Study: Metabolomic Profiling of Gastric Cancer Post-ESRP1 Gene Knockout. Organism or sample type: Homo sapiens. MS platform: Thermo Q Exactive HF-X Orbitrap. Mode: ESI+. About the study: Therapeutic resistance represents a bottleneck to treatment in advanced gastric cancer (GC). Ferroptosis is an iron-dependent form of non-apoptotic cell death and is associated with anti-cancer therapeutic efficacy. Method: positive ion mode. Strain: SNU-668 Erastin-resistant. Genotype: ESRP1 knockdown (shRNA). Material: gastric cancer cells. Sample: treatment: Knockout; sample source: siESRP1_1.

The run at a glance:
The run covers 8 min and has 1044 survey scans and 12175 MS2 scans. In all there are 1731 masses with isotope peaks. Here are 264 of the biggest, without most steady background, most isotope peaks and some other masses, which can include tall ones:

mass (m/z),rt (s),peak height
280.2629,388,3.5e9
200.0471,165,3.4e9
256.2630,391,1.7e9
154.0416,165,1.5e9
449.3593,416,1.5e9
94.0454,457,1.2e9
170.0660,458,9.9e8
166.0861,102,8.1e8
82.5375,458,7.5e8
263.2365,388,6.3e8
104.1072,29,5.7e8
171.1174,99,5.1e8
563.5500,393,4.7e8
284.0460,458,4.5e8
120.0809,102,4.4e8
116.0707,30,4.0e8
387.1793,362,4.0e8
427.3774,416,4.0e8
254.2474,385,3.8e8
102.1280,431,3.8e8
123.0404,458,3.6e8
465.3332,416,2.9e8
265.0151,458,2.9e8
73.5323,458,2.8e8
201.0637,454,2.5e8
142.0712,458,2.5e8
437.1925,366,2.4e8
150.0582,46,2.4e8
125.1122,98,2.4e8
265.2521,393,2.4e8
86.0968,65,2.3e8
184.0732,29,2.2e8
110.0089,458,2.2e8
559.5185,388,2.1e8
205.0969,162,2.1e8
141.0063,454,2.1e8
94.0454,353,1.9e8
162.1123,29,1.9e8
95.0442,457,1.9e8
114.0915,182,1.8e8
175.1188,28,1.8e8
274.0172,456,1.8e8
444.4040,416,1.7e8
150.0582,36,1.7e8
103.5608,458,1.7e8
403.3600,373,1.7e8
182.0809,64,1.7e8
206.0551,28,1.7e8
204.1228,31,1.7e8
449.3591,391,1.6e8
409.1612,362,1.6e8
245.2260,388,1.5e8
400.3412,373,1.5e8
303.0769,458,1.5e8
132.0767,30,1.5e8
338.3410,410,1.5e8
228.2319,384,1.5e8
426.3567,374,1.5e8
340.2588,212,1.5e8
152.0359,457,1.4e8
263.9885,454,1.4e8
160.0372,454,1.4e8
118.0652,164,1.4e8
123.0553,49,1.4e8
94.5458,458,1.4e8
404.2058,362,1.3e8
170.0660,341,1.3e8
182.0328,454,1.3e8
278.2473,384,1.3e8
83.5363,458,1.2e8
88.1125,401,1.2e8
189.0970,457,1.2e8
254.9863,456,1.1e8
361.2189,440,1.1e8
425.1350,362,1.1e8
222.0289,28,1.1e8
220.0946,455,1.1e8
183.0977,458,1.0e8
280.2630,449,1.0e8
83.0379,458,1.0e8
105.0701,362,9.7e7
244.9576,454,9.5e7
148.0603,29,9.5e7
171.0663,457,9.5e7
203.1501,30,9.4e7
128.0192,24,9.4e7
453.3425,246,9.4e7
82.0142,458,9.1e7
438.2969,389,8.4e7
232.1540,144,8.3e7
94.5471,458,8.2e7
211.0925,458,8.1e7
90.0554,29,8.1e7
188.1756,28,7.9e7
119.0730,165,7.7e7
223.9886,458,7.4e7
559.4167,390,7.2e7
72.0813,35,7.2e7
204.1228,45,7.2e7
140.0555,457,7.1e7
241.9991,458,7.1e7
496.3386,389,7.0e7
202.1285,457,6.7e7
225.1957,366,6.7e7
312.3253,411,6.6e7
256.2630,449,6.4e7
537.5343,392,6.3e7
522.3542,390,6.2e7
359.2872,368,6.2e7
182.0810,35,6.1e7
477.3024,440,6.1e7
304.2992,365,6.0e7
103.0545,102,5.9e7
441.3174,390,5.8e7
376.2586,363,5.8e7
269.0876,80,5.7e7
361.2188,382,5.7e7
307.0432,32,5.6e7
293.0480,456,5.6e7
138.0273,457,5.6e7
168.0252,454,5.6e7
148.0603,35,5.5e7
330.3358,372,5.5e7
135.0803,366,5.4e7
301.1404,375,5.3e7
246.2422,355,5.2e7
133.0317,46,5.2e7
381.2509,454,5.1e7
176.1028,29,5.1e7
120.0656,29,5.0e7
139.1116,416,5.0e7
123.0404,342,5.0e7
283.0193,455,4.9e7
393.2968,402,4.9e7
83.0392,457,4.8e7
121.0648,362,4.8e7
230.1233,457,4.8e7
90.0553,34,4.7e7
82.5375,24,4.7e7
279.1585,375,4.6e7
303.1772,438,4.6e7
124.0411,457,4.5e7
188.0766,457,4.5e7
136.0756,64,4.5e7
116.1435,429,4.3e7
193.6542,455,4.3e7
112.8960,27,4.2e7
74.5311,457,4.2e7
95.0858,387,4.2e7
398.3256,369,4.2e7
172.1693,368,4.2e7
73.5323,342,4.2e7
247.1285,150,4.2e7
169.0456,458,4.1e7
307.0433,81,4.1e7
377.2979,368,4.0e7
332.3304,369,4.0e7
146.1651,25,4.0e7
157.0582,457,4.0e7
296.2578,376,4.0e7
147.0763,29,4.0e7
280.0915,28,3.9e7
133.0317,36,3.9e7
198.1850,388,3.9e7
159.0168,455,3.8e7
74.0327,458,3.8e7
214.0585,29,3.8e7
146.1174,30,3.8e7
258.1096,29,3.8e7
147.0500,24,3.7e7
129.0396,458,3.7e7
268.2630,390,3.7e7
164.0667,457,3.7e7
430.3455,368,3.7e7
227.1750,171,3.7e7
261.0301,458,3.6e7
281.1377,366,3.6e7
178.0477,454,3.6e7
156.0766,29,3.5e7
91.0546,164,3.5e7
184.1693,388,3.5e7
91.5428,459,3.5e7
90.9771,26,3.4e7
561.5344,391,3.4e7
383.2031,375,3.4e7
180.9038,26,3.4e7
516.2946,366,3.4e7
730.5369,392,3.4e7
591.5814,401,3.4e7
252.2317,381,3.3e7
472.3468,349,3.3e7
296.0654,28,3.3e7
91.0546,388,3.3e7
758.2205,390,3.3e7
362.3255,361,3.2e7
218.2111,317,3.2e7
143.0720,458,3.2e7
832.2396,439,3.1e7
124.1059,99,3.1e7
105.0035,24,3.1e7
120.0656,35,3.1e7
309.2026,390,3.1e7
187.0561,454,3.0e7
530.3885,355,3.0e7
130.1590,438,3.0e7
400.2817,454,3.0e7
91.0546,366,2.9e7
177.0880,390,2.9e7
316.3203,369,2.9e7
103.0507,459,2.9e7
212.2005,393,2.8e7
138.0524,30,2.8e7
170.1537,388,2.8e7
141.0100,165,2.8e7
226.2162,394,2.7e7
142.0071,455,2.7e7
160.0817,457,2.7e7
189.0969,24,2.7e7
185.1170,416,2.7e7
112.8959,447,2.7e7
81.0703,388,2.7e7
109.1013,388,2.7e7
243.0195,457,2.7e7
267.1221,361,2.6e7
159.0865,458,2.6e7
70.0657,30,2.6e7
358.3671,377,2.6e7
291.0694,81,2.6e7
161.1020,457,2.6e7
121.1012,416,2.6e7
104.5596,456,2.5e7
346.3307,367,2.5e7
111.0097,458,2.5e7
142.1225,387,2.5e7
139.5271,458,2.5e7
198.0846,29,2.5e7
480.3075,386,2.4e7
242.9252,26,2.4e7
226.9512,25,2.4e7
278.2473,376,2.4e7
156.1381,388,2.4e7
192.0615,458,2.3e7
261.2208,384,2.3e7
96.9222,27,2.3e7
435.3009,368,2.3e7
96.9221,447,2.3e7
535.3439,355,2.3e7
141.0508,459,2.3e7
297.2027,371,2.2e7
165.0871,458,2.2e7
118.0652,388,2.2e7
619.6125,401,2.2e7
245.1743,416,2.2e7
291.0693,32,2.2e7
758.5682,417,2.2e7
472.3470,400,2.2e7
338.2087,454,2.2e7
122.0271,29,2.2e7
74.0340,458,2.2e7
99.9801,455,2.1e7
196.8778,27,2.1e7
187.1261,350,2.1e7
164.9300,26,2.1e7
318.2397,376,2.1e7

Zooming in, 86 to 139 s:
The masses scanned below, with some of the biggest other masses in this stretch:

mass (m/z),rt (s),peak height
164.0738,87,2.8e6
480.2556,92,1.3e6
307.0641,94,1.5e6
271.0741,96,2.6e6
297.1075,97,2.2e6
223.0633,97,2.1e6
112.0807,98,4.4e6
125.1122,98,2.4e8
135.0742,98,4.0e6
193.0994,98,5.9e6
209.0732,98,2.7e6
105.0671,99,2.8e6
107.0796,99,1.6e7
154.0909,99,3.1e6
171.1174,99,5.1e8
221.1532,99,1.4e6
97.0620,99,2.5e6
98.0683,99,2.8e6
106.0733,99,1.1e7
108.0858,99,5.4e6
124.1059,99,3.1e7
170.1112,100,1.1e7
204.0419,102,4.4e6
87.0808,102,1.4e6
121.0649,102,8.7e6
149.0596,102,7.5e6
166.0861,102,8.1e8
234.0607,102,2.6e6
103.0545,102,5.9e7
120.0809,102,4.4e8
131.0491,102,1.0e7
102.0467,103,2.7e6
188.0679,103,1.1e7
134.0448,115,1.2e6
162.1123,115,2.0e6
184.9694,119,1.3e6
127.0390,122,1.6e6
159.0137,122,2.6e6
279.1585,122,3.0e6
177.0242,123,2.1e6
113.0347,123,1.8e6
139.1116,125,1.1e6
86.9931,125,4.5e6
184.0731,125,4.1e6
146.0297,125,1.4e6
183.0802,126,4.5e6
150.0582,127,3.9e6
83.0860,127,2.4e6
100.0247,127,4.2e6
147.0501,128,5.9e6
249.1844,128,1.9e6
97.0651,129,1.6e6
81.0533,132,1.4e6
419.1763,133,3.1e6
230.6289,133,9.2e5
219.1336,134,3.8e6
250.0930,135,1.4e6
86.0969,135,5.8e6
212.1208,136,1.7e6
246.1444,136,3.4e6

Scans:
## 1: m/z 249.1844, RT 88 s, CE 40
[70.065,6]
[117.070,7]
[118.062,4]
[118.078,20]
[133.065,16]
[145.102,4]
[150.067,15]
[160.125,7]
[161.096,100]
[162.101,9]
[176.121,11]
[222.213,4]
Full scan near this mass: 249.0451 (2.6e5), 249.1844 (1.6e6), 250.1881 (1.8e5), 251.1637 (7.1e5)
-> The ion is C16H25O2+.
Peak formulas, by exact mass:
176.121: C12H16O+•
161.096: C11H13O+
150.067: C9H10O2+•
133.065: C9H9O+
118.078: C9H10+•
117.070: C9H9+

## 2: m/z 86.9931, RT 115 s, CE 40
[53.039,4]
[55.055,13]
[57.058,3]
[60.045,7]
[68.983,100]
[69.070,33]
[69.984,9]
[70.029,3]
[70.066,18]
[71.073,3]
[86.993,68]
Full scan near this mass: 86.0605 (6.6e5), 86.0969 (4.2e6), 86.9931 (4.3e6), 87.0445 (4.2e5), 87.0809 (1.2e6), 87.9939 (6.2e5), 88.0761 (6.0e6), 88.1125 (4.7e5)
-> Losses from the precursor: H2O to 68.983.

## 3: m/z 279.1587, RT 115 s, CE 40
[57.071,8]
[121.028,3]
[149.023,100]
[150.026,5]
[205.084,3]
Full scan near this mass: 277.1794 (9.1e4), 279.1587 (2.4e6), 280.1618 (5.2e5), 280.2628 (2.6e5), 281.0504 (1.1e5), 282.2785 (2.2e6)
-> Tentatively Dibutyl phthalate, CCCCOC(=O)c1ccccc1C(=O)OCCCC or a related isomer (C16H22O4, [M+H]+). Likely class: Benzene and substituted derivatives.
Peak formulas, by exact mass:
149.023: C8H5O3+
57.071: C4H9+

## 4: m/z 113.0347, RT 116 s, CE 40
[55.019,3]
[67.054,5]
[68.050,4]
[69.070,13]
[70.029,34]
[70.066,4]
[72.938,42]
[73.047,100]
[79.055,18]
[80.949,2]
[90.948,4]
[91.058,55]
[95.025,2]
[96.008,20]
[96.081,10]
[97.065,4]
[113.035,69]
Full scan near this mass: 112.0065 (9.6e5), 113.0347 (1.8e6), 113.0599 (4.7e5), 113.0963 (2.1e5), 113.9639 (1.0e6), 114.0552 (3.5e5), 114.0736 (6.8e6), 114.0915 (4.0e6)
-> The ion is C4H5N2O2+. Much of the strong signal is not assigned to this ion.

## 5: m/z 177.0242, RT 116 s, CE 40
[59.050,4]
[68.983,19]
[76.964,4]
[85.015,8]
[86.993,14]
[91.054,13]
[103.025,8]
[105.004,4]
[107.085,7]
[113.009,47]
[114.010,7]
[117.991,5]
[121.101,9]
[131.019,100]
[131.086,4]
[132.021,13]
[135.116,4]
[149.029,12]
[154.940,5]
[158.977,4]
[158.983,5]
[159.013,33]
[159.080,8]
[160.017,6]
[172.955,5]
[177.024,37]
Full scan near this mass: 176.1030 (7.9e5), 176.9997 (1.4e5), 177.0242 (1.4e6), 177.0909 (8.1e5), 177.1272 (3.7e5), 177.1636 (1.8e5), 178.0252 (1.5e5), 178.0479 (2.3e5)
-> Likely magnesium adduct ion: MgC4H9O6+. The spectrum may be mixed.

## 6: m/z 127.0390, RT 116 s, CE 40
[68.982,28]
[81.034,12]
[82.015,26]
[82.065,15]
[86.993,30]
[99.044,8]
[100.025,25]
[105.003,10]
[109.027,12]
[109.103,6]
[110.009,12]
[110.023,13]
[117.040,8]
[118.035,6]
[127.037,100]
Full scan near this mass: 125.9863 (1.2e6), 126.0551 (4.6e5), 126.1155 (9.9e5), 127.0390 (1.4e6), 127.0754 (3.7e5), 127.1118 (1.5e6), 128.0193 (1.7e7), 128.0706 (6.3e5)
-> Likely magnesium adduct ion: MgC8H7+. The spectrum may be mixed.

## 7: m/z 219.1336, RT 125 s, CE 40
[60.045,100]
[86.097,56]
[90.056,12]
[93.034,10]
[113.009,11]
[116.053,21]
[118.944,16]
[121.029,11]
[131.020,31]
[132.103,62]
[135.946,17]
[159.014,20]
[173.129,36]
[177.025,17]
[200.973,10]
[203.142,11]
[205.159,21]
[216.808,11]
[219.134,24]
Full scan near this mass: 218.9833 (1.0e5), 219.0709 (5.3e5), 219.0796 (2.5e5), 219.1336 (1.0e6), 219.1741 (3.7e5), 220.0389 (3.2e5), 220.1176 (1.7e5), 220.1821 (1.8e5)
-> Tentatively Serylleucine, CC(C)CC(NC(=O)C(N)CO)C(=O)O or a related isomer (C9H18N2O4, [M+H]+). Likely class: Carboxylic acids and derivatives. The spectrum may be mixed.
Peak formulas, by exact mass:
219.134: C9H19N2O4+ (precursor)
173.129: C8H17N2O2+
132.103: C6H14NO2+
93.034: C6H5O+
90.056: C3H8NO2+
86.097: C5H12N+
60.045: C2H6NO+

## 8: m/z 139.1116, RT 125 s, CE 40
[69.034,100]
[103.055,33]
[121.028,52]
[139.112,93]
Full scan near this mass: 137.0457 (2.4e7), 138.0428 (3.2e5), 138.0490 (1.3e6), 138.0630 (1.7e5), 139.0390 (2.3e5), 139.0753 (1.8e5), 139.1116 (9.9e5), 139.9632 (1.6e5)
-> Tentative composition C9H15O+.
Peak formulas, by exact mass:
139.112: C9H15O+ (precursor)
69.034: C4H5O+

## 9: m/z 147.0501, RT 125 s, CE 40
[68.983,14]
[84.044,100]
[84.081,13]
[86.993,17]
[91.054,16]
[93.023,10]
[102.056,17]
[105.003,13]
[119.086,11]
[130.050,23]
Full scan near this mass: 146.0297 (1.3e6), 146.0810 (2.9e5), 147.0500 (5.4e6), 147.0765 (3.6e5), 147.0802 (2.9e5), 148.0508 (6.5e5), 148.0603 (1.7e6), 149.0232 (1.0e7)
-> Losses from the precursor: C3H6 to 105.003.

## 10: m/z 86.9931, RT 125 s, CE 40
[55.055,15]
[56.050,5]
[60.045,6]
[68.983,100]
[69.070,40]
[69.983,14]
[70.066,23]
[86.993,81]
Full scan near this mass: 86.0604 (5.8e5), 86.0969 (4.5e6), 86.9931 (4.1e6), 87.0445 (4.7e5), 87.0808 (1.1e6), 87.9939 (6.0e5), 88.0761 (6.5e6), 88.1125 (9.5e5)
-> Losses from the precursor: H2O to 68.983.

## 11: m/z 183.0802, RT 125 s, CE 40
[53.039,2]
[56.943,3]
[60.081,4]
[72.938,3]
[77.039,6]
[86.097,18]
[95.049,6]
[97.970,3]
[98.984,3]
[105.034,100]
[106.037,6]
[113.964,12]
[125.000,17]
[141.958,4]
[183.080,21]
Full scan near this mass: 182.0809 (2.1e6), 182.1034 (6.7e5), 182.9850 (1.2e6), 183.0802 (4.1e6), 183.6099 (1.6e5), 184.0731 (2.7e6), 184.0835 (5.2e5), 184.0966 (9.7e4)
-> Losses from the precursor: C6H6 to 105.034. Low-mass fragments fit 86.097 C5H12N+, 77.039 C6H5+.

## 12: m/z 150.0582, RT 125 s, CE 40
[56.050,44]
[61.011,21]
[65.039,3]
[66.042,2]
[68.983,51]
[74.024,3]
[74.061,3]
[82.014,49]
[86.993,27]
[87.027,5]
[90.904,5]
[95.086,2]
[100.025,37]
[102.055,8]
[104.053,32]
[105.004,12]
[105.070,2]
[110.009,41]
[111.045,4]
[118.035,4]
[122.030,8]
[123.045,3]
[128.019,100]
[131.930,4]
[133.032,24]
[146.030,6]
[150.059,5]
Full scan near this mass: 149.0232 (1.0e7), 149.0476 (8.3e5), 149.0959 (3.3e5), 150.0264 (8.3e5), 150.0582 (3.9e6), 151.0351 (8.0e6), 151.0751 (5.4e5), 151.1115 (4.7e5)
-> The ion is C5H12NO2S+. Much of the strong signal is not assigned to this ion.

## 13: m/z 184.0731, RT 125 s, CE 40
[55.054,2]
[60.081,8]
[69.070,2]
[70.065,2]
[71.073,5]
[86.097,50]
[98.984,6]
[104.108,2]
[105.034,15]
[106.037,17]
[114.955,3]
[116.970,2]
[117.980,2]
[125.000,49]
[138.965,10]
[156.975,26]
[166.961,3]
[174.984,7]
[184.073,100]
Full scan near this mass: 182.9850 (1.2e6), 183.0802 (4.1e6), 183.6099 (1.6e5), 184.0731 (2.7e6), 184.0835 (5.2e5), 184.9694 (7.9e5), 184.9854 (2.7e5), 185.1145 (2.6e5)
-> [M]+ of C5H15NO4P, probably Phosphocholine, C[N+](C)(C)CCOP(=O)([O-])O.
Peak formulas, by exact mass:
184.073: C5H15NO4P+ (precursor)
125.000: C2H6O4P+
98.984: H4O4P+
86.097: C5H12N+
70.065: C4H8N+
69.070: C5H9+
60.081: C3H10N+ protonated trimethylamine
Structure candidates for C5H14NO4P [M]+, most likely first:
Phosphocholine, C[N+](C)(C)CCOP(=O)([O-])O, p=0.72
something else, p=0.28

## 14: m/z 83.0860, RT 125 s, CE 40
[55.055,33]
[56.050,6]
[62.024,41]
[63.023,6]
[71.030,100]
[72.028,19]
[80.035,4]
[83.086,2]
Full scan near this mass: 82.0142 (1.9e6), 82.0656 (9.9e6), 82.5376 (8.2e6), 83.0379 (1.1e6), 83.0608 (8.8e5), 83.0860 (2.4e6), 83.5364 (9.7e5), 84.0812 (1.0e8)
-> Losses from the precursor: C2H4 to 55.055. Low-mass fragments fit 55.055 C4H7+. The spectrum may be mixed.

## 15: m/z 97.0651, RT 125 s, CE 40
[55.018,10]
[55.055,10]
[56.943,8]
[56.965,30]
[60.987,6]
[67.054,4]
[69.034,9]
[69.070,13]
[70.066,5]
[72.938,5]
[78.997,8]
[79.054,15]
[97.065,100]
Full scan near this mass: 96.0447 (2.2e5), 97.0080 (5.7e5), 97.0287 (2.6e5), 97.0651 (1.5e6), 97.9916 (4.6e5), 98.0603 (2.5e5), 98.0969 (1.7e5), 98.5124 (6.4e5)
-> Losses from the precursor: H2O to 79.054, CO to 69.070, C2H2O to 55.055, C3H6 to 55.018. Low-mass fragments fit 79.054 C6H7+, 69.070 C5H9+, 69.034 C4H5O+, 67.054 C5H7+, 55.055 C4H7+, 55.018 C3H3O+.

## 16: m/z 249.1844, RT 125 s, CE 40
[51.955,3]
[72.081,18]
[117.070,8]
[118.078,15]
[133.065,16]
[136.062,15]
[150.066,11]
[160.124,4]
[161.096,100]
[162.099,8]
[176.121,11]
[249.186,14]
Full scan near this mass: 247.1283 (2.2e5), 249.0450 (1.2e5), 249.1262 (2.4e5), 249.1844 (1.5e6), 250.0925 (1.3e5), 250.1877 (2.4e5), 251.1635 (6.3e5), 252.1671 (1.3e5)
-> C16H25O2+; most likely C16H24O2 as [M+H]+. No structure assigned.
Peak formulas, by exact mass:
249.186: C16H25O2+ (precursor)
176.121: C12H16O+•
161.096: C11H13O+
133.065: C9H9O+
118.078: C9H10+•
117.070: C9H9+

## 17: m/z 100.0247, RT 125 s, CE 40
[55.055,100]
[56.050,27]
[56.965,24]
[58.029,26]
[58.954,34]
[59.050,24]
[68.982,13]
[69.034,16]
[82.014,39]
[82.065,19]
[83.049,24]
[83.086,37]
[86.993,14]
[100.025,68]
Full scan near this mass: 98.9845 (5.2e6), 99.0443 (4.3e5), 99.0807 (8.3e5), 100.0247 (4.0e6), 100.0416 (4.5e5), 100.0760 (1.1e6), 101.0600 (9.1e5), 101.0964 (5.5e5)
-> Losses from the precursor: H2O to 82.014, CH5N to 68.982.

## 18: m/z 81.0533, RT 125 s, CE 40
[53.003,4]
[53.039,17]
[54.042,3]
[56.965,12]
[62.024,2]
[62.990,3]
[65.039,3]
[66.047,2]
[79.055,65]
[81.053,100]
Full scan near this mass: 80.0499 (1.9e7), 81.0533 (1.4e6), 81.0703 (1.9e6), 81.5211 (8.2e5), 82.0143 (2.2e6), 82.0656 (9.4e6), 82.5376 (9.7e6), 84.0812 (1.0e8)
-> Unknown. The spectrum may be mixed.

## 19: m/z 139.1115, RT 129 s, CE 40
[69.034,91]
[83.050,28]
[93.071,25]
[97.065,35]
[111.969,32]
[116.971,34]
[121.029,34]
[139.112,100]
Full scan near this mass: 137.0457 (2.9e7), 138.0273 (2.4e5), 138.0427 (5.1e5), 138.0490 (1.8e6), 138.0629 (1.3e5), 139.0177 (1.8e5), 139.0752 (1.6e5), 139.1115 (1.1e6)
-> The ion is C9H15O+.
Peak formulas, by exact mass:
139.112: C9H15O+ (precursor)
97.065: C6H9O+
83.050: C5H7O+
69.034: C4H5O+
Structure candidates for C9H14O [M+H]+, most likely first:
Isophorone, CC1=CC(=O)CC(C)(C)C1, p=0.21
nona-1,3-dien-1-one, CCCCCC=CC=C=O, p=0.03
Nona-2,5-dien-4-one, CC=CC(=O)C=CCCC, p=0.03
something else, p=0.73

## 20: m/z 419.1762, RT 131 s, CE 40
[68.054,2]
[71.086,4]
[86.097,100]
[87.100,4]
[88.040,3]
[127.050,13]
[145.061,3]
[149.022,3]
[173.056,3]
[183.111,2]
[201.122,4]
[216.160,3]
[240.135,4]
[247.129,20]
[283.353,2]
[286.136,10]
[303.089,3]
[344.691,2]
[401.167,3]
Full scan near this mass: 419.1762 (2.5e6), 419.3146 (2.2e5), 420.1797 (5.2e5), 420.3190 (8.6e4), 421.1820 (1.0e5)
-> C16H27N4O9+; most likely C16H26N4O9 as [M+H]+. No structure assigned.
Peak formulas, by exact mass:
247.129: C10H19N2O5+
240.135: C11H18N3O3+
127.050: C5H7N2O2+
86.097: C5H12N+
Structure candidates for C16H26N4O9 [M+H]+, most likely first:
CC(C)CC(NC(=O)C(CC(=O)O)NC(=O)CN)C(=O)NC(CC(=O)O)C(=O)O (in silico), p=0.07
CC(C)CC(NC(=O)CNC(=O)C(N)CC(=O)O)C(=O)NC(CC(=O)O)C(=O)O (in silico), p=0.04
CCC(C)C(NC(=O)C(CC(=O)O)NC(=O)CN)C(=O)NC(CC(=O)O)C(=O)O (in silico), p=0.03
something else, p=0.86

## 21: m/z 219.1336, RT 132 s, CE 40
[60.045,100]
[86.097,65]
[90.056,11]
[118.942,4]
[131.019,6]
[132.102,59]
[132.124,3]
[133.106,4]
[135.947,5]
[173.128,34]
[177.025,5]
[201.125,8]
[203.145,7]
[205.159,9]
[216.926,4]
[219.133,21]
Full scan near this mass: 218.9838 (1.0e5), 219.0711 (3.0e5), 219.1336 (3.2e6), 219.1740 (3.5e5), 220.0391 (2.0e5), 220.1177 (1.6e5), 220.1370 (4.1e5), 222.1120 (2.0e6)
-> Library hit: Serylleucine; C9H18N2O4; [M+H]+; OC(=O)C(CC(C)C)NC(=O)C(N)CO. No standard was run, so an isomer is possible.
Peak formulas, by exact mass:
219.133: C9H19N2O4+ (precursor)
173.128: C8H17N2O2+
132.102: C6H14NO2+
90.056: C3H8NO2+
86.097: C5H12N+
60.045: C2H6NO+

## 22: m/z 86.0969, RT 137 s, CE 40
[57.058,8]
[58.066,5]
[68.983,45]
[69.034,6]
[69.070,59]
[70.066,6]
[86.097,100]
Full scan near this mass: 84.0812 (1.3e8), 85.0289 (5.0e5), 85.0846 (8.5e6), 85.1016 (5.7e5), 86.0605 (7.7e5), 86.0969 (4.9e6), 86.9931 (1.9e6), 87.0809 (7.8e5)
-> C5H12N+; most likely C5H11N as [M+H]+. No structure assigned.
Peak formulas, by exact mass:
86.097: C5H12N+ (precursor)
70.066: C4H8N+
69.070: C5H9+
58.066: C3H8N+
Structure candidates for C5H11N [M+H]+, most likely first:
Piperidine, C1CCNCC1, p=0.45
Cyclopentylamine, NC1CCCC1, p=0.12
pent-1-en-2-amine, C=C(N)CCC, p=0.06
pentan-2-imine, CCCC(C)=N, p=0.05
2-methylbutan-1-imine, CCC(C)C=N, p=0.04
something else, p=0.28

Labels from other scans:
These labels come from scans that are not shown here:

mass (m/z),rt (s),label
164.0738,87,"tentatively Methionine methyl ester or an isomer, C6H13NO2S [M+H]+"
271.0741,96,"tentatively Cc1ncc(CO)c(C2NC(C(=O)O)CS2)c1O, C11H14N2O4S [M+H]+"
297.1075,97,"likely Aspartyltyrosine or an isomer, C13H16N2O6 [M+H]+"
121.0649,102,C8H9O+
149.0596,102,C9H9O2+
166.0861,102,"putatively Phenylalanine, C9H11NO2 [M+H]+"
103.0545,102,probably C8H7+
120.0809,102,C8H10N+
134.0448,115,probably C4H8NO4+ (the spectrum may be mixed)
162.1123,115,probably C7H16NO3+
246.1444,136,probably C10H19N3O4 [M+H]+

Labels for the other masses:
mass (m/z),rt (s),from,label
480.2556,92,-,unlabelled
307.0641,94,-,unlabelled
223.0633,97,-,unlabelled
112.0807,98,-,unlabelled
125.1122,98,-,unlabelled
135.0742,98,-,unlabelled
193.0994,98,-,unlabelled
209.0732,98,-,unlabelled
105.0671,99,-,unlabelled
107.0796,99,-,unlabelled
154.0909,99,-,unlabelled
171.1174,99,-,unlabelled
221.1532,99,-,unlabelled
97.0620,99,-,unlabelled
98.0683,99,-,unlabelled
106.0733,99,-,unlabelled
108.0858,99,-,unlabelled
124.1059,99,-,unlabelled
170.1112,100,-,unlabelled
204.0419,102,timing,probably [M+K]+ of the molecule that gives 166.0861 (putatively Phenylalanine)
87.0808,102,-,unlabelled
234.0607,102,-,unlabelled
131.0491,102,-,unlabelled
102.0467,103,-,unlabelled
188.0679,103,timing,probably [M+Na]+ of the molecule that gives 166.0861 (putatively Phenylalanine)
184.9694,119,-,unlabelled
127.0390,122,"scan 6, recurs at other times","probably a magnesium adduct ion (perhaps background, or a peak's tail)"
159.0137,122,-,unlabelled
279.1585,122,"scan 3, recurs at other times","tentatively Dibutyl phthalate or an isomer, C16H22O4 [M+H]+, usually a lab contaminant (perhaps background, or a peak's tail)"
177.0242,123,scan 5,probably a magnesium adduct ion
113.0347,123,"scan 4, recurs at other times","probably C4H5N2O2+ (the spectrum may be mixed) (perhaps background, or a peak's tail)"
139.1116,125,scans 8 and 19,tentatively C9H15O+
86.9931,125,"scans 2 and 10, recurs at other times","unlabelled (perhaps background, or a peak's tail)"
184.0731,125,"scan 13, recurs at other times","likely Phosphocholine, C5H15NO4P [M]+ (perhaps background, or a peak's tail)"
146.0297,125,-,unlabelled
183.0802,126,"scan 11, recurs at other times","unlabelled (perhaps background, or a peak's tail)"
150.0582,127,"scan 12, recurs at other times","probably C5H12NO2S+ (the spectrum may be mixed) (perhaps background, or a peak's tail)"
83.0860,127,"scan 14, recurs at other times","unlabelled (perhaps background, or a peak's tail)"
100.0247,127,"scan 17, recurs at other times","unlabelled (perhaps background, or a peak's tail)"
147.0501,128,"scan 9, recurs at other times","unlabelled (perhaps background, or a peak's tail)"
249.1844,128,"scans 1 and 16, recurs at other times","probably C16H24O2 [M+H]+ (perhaps background, or a peak's tail)"
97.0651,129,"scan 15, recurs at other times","unlabelled (perhaps background, or a peak's tail)"
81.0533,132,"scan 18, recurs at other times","unlabelled (perhaps background, or a peak's tail)"
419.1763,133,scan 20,probably C16H26N4O9 [M+H]+
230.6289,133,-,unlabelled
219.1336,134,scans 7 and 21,"putatively Serylleucine or an isomer, C9H18N2O4 [M+H]+"
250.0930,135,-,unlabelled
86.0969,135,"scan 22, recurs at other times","probably C5H11N [M+H]+ (perhaps background, or a peak's tail)"
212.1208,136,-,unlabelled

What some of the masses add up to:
- At 102 s, 3 masses probably come from one molecule, putatively Phenylalanine (C9H11NO2): 166.0861 [M+H]+, 188.0679 [M+Na]+ and 204.0419 [M+K]+.